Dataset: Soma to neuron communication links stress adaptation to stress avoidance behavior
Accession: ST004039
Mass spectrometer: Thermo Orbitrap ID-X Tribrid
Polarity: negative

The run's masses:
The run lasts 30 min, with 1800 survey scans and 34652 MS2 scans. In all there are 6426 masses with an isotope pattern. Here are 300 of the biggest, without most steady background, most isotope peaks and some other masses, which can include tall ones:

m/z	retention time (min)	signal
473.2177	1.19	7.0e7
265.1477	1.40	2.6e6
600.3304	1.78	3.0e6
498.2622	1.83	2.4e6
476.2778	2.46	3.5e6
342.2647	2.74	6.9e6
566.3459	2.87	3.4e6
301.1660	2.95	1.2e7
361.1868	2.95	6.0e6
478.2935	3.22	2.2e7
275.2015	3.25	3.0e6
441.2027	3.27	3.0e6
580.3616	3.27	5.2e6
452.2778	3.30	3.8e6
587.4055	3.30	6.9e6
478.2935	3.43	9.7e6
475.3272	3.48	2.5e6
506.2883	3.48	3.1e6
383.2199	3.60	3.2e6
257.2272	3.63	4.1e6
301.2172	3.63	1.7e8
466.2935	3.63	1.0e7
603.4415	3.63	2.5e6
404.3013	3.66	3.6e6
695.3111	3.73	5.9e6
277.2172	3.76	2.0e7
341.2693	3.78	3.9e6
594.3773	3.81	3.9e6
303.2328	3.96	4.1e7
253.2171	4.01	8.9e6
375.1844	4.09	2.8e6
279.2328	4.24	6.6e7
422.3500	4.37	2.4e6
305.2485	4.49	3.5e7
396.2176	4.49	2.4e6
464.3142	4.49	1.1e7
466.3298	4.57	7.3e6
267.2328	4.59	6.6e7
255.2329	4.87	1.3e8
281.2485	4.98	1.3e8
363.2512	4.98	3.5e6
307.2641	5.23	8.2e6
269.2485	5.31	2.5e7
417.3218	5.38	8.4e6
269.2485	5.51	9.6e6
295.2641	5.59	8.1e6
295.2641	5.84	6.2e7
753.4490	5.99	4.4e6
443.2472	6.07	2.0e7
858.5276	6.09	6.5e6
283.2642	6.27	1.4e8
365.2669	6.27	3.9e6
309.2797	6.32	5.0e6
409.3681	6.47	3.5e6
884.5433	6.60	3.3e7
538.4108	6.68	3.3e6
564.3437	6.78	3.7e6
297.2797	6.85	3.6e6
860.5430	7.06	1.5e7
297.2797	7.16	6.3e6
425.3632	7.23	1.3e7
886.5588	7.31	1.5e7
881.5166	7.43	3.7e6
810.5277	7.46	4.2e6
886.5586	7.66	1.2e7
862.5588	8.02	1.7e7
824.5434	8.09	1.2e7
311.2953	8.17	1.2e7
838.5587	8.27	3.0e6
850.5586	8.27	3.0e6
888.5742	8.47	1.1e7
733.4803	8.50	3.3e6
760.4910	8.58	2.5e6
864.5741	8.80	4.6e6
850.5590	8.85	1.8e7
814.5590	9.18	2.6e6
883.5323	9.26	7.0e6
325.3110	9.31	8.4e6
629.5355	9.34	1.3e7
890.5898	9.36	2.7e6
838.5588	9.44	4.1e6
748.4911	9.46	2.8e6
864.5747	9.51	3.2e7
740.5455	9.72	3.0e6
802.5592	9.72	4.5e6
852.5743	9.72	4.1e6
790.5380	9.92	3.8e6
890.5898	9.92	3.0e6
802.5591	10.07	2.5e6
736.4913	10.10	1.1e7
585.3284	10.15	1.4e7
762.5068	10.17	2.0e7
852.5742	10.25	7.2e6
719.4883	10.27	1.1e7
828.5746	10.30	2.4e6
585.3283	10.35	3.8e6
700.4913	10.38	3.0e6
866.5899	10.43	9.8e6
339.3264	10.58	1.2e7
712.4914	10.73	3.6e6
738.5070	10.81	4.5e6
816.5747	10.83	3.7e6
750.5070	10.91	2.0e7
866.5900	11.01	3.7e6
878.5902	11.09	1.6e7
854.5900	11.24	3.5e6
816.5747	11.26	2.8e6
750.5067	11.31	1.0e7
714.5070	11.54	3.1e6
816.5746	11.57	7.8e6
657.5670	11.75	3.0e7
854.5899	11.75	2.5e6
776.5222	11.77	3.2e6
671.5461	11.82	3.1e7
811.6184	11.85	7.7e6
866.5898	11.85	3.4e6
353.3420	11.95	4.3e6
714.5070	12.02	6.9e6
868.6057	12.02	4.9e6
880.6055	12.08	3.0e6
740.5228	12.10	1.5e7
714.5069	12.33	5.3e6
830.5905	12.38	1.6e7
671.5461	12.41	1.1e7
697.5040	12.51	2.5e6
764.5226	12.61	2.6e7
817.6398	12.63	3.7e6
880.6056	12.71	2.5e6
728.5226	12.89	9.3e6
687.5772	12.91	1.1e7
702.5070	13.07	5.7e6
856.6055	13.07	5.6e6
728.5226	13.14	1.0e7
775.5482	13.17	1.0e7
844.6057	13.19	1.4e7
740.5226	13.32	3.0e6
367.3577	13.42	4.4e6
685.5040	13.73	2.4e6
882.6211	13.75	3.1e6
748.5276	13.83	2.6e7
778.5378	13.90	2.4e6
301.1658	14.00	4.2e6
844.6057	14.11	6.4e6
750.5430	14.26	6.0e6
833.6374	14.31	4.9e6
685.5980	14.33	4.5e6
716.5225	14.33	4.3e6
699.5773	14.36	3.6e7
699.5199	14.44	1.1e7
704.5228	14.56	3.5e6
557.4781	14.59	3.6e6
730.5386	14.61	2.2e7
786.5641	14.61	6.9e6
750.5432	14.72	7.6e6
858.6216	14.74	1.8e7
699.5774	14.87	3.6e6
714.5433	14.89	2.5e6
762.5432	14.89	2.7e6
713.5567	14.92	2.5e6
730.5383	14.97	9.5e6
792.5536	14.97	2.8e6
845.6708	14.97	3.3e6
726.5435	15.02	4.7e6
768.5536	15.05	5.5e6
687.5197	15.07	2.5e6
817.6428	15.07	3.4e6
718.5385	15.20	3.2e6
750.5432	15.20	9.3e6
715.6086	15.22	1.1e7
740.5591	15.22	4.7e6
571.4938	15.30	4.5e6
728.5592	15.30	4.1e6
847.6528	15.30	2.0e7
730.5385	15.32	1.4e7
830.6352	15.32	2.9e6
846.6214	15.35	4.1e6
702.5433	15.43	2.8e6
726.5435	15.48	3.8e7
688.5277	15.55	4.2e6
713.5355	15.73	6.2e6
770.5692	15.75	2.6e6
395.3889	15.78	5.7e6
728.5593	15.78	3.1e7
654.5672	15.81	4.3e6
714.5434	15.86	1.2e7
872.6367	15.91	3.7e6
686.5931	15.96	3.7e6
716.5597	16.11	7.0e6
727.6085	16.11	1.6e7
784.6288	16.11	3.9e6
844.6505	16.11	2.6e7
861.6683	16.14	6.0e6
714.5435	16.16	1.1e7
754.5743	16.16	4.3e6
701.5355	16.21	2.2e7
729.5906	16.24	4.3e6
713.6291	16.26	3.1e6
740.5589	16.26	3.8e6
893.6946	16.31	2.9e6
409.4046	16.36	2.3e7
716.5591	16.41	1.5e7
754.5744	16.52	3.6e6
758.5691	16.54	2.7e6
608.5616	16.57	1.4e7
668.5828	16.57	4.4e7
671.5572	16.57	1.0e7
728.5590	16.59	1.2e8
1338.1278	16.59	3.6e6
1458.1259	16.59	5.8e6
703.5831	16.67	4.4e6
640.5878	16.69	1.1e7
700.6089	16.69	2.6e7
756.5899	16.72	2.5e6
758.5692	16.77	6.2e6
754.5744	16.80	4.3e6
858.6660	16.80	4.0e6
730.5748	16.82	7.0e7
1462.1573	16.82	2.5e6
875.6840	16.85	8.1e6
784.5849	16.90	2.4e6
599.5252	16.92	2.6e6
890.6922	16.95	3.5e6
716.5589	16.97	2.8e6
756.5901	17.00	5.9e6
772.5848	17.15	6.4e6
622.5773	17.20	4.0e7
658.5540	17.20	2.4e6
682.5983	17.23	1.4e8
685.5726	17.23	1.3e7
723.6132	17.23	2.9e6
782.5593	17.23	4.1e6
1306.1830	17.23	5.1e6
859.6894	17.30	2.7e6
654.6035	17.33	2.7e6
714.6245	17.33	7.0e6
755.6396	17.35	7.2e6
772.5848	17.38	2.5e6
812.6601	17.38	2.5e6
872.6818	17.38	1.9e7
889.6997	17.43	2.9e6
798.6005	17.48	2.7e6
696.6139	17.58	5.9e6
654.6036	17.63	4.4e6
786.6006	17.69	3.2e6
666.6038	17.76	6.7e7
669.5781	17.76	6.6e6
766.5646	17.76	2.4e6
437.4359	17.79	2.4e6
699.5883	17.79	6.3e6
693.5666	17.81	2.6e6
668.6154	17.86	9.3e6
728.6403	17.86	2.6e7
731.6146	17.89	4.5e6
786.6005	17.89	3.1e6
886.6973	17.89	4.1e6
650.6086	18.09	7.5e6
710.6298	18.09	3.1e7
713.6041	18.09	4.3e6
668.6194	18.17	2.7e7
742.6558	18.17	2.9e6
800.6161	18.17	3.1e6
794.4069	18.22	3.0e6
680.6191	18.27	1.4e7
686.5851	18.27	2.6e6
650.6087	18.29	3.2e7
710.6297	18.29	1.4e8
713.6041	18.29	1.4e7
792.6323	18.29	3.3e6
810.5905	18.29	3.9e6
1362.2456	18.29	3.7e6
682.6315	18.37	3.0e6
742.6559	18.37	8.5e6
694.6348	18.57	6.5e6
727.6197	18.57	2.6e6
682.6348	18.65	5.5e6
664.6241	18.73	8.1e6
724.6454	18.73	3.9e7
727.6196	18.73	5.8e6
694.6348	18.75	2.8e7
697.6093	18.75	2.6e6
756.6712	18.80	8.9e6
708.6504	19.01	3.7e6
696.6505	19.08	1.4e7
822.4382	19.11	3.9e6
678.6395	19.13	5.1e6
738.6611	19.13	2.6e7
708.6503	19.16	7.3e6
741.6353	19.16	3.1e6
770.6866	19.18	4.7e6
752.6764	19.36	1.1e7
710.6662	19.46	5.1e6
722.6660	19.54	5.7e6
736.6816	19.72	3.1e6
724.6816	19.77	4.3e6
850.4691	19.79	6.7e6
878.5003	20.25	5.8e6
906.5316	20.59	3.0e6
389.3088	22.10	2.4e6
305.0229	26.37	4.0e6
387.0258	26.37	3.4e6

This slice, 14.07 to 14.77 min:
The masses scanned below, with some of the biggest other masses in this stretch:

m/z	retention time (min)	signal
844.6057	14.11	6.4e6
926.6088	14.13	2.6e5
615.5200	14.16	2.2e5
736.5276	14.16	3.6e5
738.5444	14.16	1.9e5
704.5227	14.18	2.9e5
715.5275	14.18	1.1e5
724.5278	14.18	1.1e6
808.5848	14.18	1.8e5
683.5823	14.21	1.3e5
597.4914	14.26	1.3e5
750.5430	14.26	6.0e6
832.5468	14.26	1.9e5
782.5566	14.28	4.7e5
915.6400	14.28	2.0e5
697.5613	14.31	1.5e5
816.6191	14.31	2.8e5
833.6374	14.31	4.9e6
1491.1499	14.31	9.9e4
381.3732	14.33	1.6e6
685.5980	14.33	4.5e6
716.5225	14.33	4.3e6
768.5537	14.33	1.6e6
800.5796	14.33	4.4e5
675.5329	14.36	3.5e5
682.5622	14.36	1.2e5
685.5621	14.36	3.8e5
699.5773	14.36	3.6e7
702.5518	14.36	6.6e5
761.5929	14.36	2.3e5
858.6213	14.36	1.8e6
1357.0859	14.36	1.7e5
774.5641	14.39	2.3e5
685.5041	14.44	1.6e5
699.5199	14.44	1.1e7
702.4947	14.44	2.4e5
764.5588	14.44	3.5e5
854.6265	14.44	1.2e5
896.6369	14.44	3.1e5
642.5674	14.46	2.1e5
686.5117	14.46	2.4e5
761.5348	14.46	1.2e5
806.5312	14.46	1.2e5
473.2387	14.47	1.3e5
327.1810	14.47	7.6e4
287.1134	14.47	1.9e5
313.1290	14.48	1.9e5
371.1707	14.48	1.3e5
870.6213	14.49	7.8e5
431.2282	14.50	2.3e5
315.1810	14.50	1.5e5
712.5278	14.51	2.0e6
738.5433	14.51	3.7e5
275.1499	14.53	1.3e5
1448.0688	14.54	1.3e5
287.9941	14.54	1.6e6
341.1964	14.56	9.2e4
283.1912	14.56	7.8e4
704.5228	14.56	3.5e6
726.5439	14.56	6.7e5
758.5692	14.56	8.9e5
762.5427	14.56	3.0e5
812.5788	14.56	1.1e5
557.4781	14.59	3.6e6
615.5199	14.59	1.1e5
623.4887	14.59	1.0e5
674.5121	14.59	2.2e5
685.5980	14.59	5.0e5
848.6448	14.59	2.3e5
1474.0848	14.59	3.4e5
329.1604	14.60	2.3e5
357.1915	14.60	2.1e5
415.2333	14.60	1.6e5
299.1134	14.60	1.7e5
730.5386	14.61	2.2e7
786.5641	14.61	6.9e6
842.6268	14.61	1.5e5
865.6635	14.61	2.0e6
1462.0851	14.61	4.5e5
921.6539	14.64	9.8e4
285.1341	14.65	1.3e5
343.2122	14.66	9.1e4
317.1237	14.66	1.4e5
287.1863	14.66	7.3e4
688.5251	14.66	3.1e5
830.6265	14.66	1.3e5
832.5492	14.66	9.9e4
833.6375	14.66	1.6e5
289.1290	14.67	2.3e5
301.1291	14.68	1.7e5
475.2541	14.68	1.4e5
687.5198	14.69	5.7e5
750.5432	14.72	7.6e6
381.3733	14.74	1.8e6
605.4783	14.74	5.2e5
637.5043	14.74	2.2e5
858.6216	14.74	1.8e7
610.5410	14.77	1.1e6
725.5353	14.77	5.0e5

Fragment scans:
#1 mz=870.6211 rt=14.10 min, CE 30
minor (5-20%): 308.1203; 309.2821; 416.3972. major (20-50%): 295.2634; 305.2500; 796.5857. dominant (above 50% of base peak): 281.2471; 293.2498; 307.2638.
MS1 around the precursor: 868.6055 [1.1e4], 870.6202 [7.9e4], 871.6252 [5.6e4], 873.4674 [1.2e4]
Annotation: phosphatidylcholine; PC 38:3; C46H86NO8P; [M+CH3COO]-.
Fragment ions: 796.5857 = C45H83NO8P-; 307.2638 = C20H35O2-; 295.2634 = C19H35O2-

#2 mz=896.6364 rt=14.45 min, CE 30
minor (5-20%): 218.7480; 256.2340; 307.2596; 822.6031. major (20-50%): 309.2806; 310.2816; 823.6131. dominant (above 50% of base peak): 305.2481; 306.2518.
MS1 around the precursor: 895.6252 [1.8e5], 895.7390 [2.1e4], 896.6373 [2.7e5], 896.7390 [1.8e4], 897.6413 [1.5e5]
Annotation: Fragments are those of a phosphatidylcholine. Mass fits PC 20:1_20:3, C48H88NO8P, as [M+CH3COO]-.
Fragment ions: 822.6031 = C47H85NO8P-; 309.2806 = C20H37O2-; 305.2481 = C20H33O2-

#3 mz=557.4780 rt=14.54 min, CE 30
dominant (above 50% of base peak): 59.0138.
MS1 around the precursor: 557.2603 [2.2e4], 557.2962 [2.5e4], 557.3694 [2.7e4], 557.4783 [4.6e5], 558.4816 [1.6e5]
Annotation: Ion formula probably C33H65O6-.
Fragment ions: 59.0138 = C2H3O2-

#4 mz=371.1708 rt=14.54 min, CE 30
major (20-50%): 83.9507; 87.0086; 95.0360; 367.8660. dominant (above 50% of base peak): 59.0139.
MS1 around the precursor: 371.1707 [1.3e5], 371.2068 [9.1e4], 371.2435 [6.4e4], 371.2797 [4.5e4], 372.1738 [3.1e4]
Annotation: Ion formula probably C18H27O8-. The spectrum may be mixed.
Fragment ions: 87.0086 = C3H3O3-; 59.0139 = C2H3O2-

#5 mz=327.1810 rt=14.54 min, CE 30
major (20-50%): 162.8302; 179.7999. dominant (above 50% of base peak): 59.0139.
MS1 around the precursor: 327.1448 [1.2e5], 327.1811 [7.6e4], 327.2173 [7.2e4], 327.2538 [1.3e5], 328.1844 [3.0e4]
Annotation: Ion formula probably C17H27O6-. The spectrum may be mixed.
Fragment ions: 59.0139 = C2H3O2-

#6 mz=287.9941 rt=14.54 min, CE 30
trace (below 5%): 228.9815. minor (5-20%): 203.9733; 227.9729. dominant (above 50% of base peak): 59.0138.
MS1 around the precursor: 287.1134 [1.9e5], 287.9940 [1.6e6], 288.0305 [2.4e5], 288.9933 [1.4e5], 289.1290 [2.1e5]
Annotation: Neutral losses: C2H4O2 to 227.9729. Tentative formulas, best first: C8H8N3O5P2-, score 0.69. The first would be C8H9N3O5P2 as [M-H]-. Under C8H8N3O5P2-: assigned ions: 227.9729 C6H4N3O3P2-, 203.9733 C4H4N3O3P2-, 59.0138 C2H3O2-. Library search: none.

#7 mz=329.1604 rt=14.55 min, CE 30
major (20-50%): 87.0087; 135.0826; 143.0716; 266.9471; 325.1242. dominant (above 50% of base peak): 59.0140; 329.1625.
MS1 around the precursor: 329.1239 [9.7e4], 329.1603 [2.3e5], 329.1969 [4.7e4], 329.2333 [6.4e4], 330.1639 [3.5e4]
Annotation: Tentative formulas, best first: C16H25O7-, score 0.72. Under C16H25O7-: peaks explained: 143.0716 C7H11O3-, 87.0087 C3H3O3-, 59.0140 C2H3O2-. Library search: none.

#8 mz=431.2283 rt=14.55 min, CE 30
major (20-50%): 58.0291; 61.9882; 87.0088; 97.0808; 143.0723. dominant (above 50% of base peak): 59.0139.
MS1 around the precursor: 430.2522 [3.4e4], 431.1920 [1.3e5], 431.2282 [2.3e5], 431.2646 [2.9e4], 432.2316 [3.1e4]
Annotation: The ion is C21H35O9-. A better scan would help confirm this.
Fragment ions: 143.0723 = C7H11O3-; 87.0088 = C3H3O3-; 59.0139 = C2H3O2-

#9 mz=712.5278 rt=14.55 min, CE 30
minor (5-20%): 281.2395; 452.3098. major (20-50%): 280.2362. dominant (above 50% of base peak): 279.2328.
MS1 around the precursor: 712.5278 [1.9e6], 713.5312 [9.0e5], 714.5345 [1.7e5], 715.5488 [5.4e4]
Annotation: Likely formula C40H76NO7P ([M-H]-, ion C40H75NO7P-). Class: Glycerophospholipids.
Fragment ions: 279.2328 = C18H31O2-

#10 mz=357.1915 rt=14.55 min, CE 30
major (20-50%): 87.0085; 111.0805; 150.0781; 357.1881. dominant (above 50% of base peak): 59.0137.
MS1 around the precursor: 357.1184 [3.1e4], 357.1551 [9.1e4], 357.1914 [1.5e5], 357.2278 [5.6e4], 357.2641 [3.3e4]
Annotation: Ion formula probably C18H29O7-. The spectrum may be mixed.
Fragment ions: 357.1881 = C18H29O7- (precursor); 111.0805 = C7H11O-; 87.0085 = C3H3O3-; 59.0137 = C2H3O2-

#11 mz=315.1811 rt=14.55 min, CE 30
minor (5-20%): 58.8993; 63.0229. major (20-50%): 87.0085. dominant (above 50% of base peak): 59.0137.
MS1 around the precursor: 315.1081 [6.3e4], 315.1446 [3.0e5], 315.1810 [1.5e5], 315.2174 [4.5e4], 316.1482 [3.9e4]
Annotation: Ion formula probably C16H27O6-. The spectrum may be mixed.
Fragment ions: 87.0085 = C3H3O3-; 59.0137 = C2H3O2-

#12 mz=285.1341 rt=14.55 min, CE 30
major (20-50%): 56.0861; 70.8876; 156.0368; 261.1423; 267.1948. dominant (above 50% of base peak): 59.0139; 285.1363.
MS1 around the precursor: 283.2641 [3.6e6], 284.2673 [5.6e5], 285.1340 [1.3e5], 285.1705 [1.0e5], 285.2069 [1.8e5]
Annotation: The ion is C14H21O6-. A better scan would help confirm this. The spectrum may be mixed.

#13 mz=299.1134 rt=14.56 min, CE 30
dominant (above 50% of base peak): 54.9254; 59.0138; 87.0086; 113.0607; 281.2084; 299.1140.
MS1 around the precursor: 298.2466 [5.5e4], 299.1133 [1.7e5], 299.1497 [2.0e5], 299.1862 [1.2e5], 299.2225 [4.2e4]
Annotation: The ion is C14H19O7-. A better scan would help confirm this. The spectrum may be mixed.
Fragment ions: 299.1140 = C14H19O7- (precursor); 113.0607 = C6H9O2-; 87.0086 = C3H3O3-; 59.0138 = C2H3O2-

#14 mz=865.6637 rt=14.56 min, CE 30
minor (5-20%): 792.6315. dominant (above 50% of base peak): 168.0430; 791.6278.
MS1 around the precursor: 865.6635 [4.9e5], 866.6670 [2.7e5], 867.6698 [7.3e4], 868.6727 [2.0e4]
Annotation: A weak lead: SM 39:0;O4, C44H91N2O8P, [M+CH3COO]-.
Fragment ions: 791.6278 = C43H88N2O8P-; 168.0430 = C4H11NO4P-

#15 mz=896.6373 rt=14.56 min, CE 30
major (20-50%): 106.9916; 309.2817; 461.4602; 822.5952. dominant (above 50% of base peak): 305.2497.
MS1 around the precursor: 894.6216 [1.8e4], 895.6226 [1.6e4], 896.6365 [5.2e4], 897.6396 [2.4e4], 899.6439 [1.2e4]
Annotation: Ion formula probably C50H91NO10P-. Class: Glycerophospholipids.

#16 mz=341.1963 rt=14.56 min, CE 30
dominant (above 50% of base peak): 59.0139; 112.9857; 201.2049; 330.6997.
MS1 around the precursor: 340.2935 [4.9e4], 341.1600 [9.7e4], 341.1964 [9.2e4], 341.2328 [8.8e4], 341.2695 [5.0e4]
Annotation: Ion formula probably C18H29O6-. The spectrum may be mixed.

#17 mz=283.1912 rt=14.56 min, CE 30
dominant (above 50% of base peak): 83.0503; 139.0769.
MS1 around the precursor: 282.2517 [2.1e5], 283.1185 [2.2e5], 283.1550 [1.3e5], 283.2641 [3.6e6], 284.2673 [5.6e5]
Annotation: Ion formula probably C16H27O4-. A better scan would help confirm this. The spectrum may be mixed.
Fragment ions: 139.0769 = C8H11O2-; 83.0503 = C5H7O-

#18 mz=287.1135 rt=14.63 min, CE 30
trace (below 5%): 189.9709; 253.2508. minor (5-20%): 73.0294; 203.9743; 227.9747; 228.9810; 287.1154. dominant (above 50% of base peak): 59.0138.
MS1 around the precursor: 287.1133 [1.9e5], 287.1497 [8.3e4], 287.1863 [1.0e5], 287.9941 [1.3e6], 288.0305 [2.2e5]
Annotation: Ion formula probably C13H19O7-. The spectrum may be mixed.
Fragment ions: 287.1154 = C13H19O7- (precursor); 73.0294 = C3H5O2-; 59.0138 = C2H3O2-

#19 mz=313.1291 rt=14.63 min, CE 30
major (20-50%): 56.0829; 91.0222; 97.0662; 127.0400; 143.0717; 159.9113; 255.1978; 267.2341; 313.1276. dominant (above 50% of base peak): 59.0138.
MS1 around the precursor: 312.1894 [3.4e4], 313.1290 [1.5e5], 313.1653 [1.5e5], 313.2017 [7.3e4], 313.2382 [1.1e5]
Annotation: Ion formula probably C15H21O7-. A better scan would help confirm this. The spectrum may be mixed.
Fragment ions: 313.1276 = C15H21O7- (precursor); 143.0717 = C7H11O3-; 127.0400 = C6H7O3-; 97.0662 = C6H9O-; 59.0138 = C2H3O2-

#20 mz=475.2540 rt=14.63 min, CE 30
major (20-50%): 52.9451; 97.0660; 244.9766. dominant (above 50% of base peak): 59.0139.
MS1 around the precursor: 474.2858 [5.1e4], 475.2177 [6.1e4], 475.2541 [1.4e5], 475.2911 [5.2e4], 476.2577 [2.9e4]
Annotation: Ion formula probably C23H39O10-. A better scan would help confirm this. The spectrum may be mixed.
Fragment ions: 97.0660 = C6H9O-; 59.0139 = C2H3O2-

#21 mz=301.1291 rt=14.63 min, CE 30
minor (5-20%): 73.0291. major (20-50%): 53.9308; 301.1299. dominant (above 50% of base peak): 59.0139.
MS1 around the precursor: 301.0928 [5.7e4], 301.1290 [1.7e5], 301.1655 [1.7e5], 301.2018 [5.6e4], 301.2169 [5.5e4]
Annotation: Ion formula probably C14H21O7-. The spectrum may be mixed.
Fragment ions: 301.1299 = C14H21O7- (precursor); 73.0291 = C3H5O2-; 59.0139 = C2H3O2-

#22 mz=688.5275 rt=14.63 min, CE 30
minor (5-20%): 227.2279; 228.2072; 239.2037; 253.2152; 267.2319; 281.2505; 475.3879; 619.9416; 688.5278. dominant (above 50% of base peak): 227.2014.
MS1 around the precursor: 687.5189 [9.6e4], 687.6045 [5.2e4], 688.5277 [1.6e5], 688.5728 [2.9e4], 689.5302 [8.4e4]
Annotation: Ion formula probably C38H75NO7P-. A better scan would help confirm this.
Fragment ions: 688.5278 = C38H75NO7P- (precursor); 267.2319 = C17H31O2-; 227.2014 = C14H27O2-

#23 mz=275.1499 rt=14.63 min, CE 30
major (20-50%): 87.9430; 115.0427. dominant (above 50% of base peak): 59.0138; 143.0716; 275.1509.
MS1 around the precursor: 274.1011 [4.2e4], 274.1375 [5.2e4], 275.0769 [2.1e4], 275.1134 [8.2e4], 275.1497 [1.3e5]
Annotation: Ion formula probably C13H23O6-.
Fragment ions: 275.1509 = C13H23O6- (precursor); 143.0716 = C7H11O3-; 59.0138 = C2H3O2-

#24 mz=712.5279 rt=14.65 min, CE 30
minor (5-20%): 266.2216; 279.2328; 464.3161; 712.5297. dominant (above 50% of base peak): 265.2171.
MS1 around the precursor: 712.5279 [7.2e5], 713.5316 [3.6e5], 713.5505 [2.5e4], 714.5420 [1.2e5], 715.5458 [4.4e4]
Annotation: Ion formula probably C40H75NO7P-.
Fragment ions: 712.5297 = C40H75NO7P- (precursor); 279.2328 = C18H31O2-; 265.2171 = C17H29O2-

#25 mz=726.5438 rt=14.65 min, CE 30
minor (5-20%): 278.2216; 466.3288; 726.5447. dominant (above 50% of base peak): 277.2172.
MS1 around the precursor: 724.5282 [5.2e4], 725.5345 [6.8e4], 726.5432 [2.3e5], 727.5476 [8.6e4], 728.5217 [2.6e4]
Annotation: Likely the lipid PE O-36:3 (C41H78NO7P, [M-H]-).
Fragment ions: 726.5447 = C41H77NO7P- (precursor); 466.3288 = C23H49NO6P-; 277.2172 = C18H29O2-

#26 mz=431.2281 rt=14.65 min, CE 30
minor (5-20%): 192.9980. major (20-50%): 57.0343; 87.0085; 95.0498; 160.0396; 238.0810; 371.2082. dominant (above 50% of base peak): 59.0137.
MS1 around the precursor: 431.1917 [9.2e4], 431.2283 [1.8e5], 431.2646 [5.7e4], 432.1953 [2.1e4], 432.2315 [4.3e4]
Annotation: Ion formula probably C21H35O9-.
Fragment ions: 371.2082 = C19H31O7-; 192.9980 = C5H5O8-; 95.0498 = C6H7O-; 87.0085 = C3H3O3-; 59.0137 = C2H3O2-; 57.0343 = C3H5O-

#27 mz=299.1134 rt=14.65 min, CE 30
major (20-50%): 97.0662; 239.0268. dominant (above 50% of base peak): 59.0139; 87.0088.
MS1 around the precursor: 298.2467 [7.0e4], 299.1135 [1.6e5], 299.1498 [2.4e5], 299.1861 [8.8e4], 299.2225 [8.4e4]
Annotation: Ion formula probably C14H19O7-. The spectrum may be mixed.
Fragment ions: 97.0662 = C6H9O-; 87.0088 = C3H3O3-; 59.0139 = C2H3O2-

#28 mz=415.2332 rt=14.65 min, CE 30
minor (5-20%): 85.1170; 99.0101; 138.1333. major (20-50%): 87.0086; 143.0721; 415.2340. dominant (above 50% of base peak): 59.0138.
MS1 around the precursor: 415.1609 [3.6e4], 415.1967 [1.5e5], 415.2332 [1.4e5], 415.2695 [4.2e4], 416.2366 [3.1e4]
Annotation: The ion is C21H35O8-. A better scan would help confirm this. The spectrum may be mixed.
Fragment ions: 415.2340 = C21H35O8- (precursor); 143.0721 = C7H11O3-; 87.0086 = C3H3O3-; 59.0138 = C2H3O2-

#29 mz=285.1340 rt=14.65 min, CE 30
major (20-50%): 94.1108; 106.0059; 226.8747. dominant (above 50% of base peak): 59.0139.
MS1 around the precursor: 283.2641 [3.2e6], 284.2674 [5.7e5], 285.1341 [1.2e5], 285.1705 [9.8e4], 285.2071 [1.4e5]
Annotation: Ion formula probably C14H21O6-. The spectrum may be mixed.
Fragment ions: 59.0139 = C2H3O2-

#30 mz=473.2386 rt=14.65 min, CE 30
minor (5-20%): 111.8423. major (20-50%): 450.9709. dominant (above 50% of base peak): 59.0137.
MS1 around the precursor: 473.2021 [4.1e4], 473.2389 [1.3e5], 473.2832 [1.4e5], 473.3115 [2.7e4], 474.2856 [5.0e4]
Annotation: Ion formula probably C23H37O10-. Another ion of the same compound would help confirm this. The spectrum may be mixed.
Fragment ions: 59.0137 = C2H3O2-

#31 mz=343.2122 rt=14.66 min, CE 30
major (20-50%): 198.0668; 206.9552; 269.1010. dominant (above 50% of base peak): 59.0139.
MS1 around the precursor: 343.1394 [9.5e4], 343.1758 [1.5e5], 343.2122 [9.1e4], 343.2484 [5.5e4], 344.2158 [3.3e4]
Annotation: Ion formula probably C18H31O6-. The spectrum may be mixed.
Fragment ions: 59.0139 = C2H3O2-

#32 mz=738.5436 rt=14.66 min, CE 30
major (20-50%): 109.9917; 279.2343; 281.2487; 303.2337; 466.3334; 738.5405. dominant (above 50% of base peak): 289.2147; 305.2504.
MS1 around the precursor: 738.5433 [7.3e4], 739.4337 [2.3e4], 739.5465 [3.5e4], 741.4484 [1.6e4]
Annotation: Ion formula probably C42H77NO7P-. A better scan would help confirm this.

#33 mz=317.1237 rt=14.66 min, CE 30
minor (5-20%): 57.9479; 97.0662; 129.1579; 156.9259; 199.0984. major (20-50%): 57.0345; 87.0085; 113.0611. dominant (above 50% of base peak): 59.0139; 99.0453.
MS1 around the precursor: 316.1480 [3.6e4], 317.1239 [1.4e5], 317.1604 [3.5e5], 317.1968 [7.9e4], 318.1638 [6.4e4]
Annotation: Ion formula probably C14H21O8-. The spectrum may be mixed.
Fragment ions: 199.0984 = C10H15O4-; 113.0611 = C6H9O2-; 99.0453 = C5H7O2-; 97.0662 = C6H9O-; 87.0085 = C3H3O3-; 59.0139 = C2H3O2-; 57.0345 = C3H5O-

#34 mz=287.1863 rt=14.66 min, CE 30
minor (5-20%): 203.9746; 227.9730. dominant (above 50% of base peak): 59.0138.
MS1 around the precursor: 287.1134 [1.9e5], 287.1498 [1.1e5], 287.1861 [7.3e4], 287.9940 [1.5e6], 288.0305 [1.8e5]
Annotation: Ion formula probably C15H27O5-. Another ion of the same compound would help confirm this. The spectrum may be mixed.
Fragment ions: 59.0138 = C2H3O2-

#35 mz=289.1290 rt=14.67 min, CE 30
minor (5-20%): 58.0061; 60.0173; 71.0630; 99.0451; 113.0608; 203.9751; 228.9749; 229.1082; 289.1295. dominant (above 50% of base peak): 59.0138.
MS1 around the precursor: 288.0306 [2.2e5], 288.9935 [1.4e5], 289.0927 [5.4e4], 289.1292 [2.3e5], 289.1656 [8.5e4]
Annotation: Ion formula probably C13H21O7-. The spectrum may be mixed.
Fragment ions: 289.1295 = C13H21O7- (precursor); 229.1082 = C11H17O5-; 113.0608 = C6H9O2-; 99.0451 = C5H7O2-; 59.0138 = C2H3O2-

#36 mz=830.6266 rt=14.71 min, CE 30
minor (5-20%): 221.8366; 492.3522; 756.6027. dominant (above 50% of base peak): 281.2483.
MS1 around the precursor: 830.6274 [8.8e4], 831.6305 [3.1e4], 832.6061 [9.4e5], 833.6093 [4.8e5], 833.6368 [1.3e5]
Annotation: Likely formula C44H86NO7P ([M+CH3COO]-, ion C46H89NO9P-). Class: Glycerophospholipids.
Fragment ions: 281.2483 = C18H33O2-

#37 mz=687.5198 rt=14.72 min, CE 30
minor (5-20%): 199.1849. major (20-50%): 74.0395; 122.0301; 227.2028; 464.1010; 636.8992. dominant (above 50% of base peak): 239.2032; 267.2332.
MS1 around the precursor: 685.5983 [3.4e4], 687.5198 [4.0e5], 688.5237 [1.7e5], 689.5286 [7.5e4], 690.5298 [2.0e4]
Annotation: Ion formula probably C42H71O7-.

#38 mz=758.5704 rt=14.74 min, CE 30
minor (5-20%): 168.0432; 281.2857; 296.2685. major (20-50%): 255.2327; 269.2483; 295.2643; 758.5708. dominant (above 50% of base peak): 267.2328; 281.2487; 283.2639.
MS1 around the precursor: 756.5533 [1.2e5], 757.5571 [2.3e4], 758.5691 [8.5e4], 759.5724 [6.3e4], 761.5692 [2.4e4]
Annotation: Likely the lipid PE 37:1 (C42H82NO8P, [M-H]-).
Fragment ions: 758.5708 = C42H81NO8P- (precursor); 295.2643 = C19H35O2-; 283.2639 = C18H35O2-; 281.2857 = C19H37O-; 281.2487 = C18H33O2-; 269.2483 = C17H33O2-; 267.2328 = C17H31O2-; 255.2327 = C16H31O2-; 168.0432 = C4H11NO4P-

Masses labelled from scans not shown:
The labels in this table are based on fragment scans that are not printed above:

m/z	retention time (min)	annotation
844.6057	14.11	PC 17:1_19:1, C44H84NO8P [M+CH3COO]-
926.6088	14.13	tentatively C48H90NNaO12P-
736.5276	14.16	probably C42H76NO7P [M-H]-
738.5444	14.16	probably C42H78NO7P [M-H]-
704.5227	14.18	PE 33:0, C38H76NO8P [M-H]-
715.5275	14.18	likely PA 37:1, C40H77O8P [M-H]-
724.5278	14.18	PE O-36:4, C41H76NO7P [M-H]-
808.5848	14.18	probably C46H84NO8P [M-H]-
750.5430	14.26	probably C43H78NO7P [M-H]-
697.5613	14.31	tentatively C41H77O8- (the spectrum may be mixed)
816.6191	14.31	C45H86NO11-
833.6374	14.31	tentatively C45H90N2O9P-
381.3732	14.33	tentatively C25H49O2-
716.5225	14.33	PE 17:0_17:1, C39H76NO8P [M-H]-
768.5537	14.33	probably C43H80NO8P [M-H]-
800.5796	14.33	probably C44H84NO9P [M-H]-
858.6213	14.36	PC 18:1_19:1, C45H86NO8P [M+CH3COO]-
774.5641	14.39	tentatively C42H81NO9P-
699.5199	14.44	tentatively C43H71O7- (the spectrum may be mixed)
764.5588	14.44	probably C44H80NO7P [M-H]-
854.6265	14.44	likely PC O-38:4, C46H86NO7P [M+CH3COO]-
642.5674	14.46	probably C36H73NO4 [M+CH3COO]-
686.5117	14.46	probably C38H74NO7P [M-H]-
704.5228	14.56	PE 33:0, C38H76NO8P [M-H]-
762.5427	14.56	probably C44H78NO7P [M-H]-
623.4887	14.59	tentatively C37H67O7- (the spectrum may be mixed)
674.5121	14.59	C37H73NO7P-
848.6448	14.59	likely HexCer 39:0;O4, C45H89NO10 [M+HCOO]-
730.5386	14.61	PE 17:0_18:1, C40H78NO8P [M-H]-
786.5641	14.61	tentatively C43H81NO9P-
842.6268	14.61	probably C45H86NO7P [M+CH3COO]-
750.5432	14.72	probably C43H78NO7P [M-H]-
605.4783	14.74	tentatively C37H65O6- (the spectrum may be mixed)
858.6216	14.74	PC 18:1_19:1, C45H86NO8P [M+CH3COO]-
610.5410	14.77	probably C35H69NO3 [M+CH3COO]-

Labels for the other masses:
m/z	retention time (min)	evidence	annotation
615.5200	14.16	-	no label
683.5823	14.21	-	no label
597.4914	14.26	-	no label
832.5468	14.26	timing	probably [M-H+CH3COONa]- of the molecule that gives 750.5430 (C43H78NO7P)
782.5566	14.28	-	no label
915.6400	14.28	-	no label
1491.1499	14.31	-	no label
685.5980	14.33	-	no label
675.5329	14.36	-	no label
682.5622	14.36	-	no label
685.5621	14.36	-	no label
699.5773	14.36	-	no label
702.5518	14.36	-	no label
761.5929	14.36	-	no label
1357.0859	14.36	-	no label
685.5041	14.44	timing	probably [M+HCOO]- of the molecule that gives 699.5199 (tentatively C41H68O5)
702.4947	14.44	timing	probably [M+NO3]- of the molecule that gives 699.5199 (tentatively C41H68O5)
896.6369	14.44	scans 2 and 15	PC 20:1_20:3, C48H88NO8P [M+CH3COO]-
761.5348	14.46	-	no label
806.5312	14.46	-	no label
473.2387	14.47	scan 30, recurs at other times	tentatively C23H37O10- (the spectrum may be mixed) (perhaps background, or a peak's tail)
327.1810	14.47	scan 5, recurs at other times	tentatively C17H27O6- (the spectrum may be mixed) (perhaps background, or a peak's tail)
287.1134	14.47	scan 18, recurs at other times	tentatively C13H19O7- (the spectrum may be mixed) (perhaps background, or a peak's tail)
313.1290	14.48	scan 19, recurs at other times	tentatively C15H21O7- (the spectrum may be mixed) (perhaps background, or a peak's tail)
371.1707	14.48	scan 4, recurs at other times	tentatively C18H27O8- (the spectrum may be mixed) (perhaps background, or a peak's tail)
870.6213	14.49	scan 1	PC 38:3, C46H86NO8P [M+CH3COO]-
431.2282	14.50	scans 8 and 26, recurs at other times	probably C21H35O9- (perhaps background, or a peak's tail)
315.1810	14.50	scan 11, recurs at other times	tentatively C16H27O6- (the spectrum may be mixed) (perhaps background, or a peak's tail)
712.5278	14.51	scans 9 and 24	probably C40H76NO7P [M-H]-
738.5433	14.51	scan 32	tentatively C42H77NO7P-
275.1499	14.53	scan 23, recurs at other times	tentatively C13H23O6- (perhaps background, or a peak's tail)
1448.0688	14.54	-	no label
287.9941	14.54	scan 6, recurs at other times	no label (perhaps background, or a peak's tail)
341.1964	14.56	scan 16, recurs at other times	tentatively C18H29O6- (the spectrum may be mixed) (perhaps background, or a peak's tail)
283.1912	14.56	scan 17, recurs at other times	tentatively C16H27O4- (the spectrum may be mixed) (perhaps background, or a peak's tail)
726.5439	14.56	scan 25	likely PE O-36:3, C41H78NO7P [M-H]-
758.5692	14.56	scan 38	likely PE 37:1, C42H82NO8P [M-H]-
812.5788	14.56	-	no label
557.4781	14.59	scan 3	tentatively C33H65O6-
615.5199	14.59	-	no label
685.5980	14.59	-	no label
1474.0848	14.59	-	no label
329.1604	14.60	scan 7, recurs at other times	no label (perhaps background, or a peak's tail)
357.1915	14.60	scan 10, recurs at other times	tentatively C18H29O7- (the spectrum may be mixed) (perhaps background, or a peak's tail)
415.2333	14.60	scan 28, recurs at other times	probably C21H35O8- (the spectrum may be mixed) (perhaps background, or a peak's tail)
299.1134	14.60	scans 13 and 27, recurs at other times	probably C14H19O7- (the spectrum may be mixed) (perhaps background, or a peak's tail)
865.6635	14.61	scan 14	tentatively SM 39:0;O4, C44H91N2O8P [M+CH3COO]-
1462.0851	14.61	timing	probably [2M-H]- of the molecule that gives 730.5386 (PE 17:0_18:1)
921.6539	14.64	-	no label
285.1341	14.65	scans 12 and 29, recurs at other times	probably C14H21O6- (the spectrum may be mixed) (perhaps background, or a peak's tail)
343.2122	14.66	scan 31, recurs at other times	tentatively C18H31O6- (the spectrum may be mixed) (perhaps background, or a peak's tail)
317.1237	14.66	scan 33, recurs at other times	tentatively C14H21O8- (the spectrum may be mixed) (perhaps background, or a peak's tail)
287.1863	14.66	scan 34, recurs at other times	tentatively C15H27O5- (the spectrum may be mixed) (perhaps background, or a peak's tail)
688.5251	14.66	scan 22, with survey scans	probably an isotope peak of 687.5198, and not the ion that its scan alone suggests
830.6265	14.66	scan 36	probably C44H86NO7P [M+CH3COO]-
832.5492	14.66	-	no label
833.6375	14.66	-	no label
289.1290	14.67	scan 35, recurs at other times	tentatively C13H21O7- (the spectrum may be mixed) (perhaps background, or a peak's tail)
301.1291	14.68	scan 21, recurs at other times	tentatively C14H21O7- (the spectrum may be mixed) (perhaps background, or a peak's tail)
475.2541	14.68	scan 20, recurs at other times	tentatively C23H39O10- (the spectrum may be mixed) (perhaps background, or a peak's tail)
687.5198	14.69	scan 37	tentatively C42H71O7-
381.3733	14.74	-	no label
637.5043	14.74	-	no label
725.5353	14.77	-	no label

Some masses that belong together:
- At 14.26 min, 2 masses probably come from one molecule, C43H78NO7P: 750.5430 [M-H]- and 832.5468 [M-H+CH3COONa]-.
- At 14.44 min, 3 masses probably come from one molecule, C41H68O5: 699.5199 [M+CH3COO]-, 685.5041 [M+HCOO]- and 702.4947 [M+NO3]-.
- At 14.61 min, 2 masses probably come from one molecule, PE 17:0_18:1 (C40H78NO8P): 730.5386 [M-H]- and 1462.0851 [2M-H]-.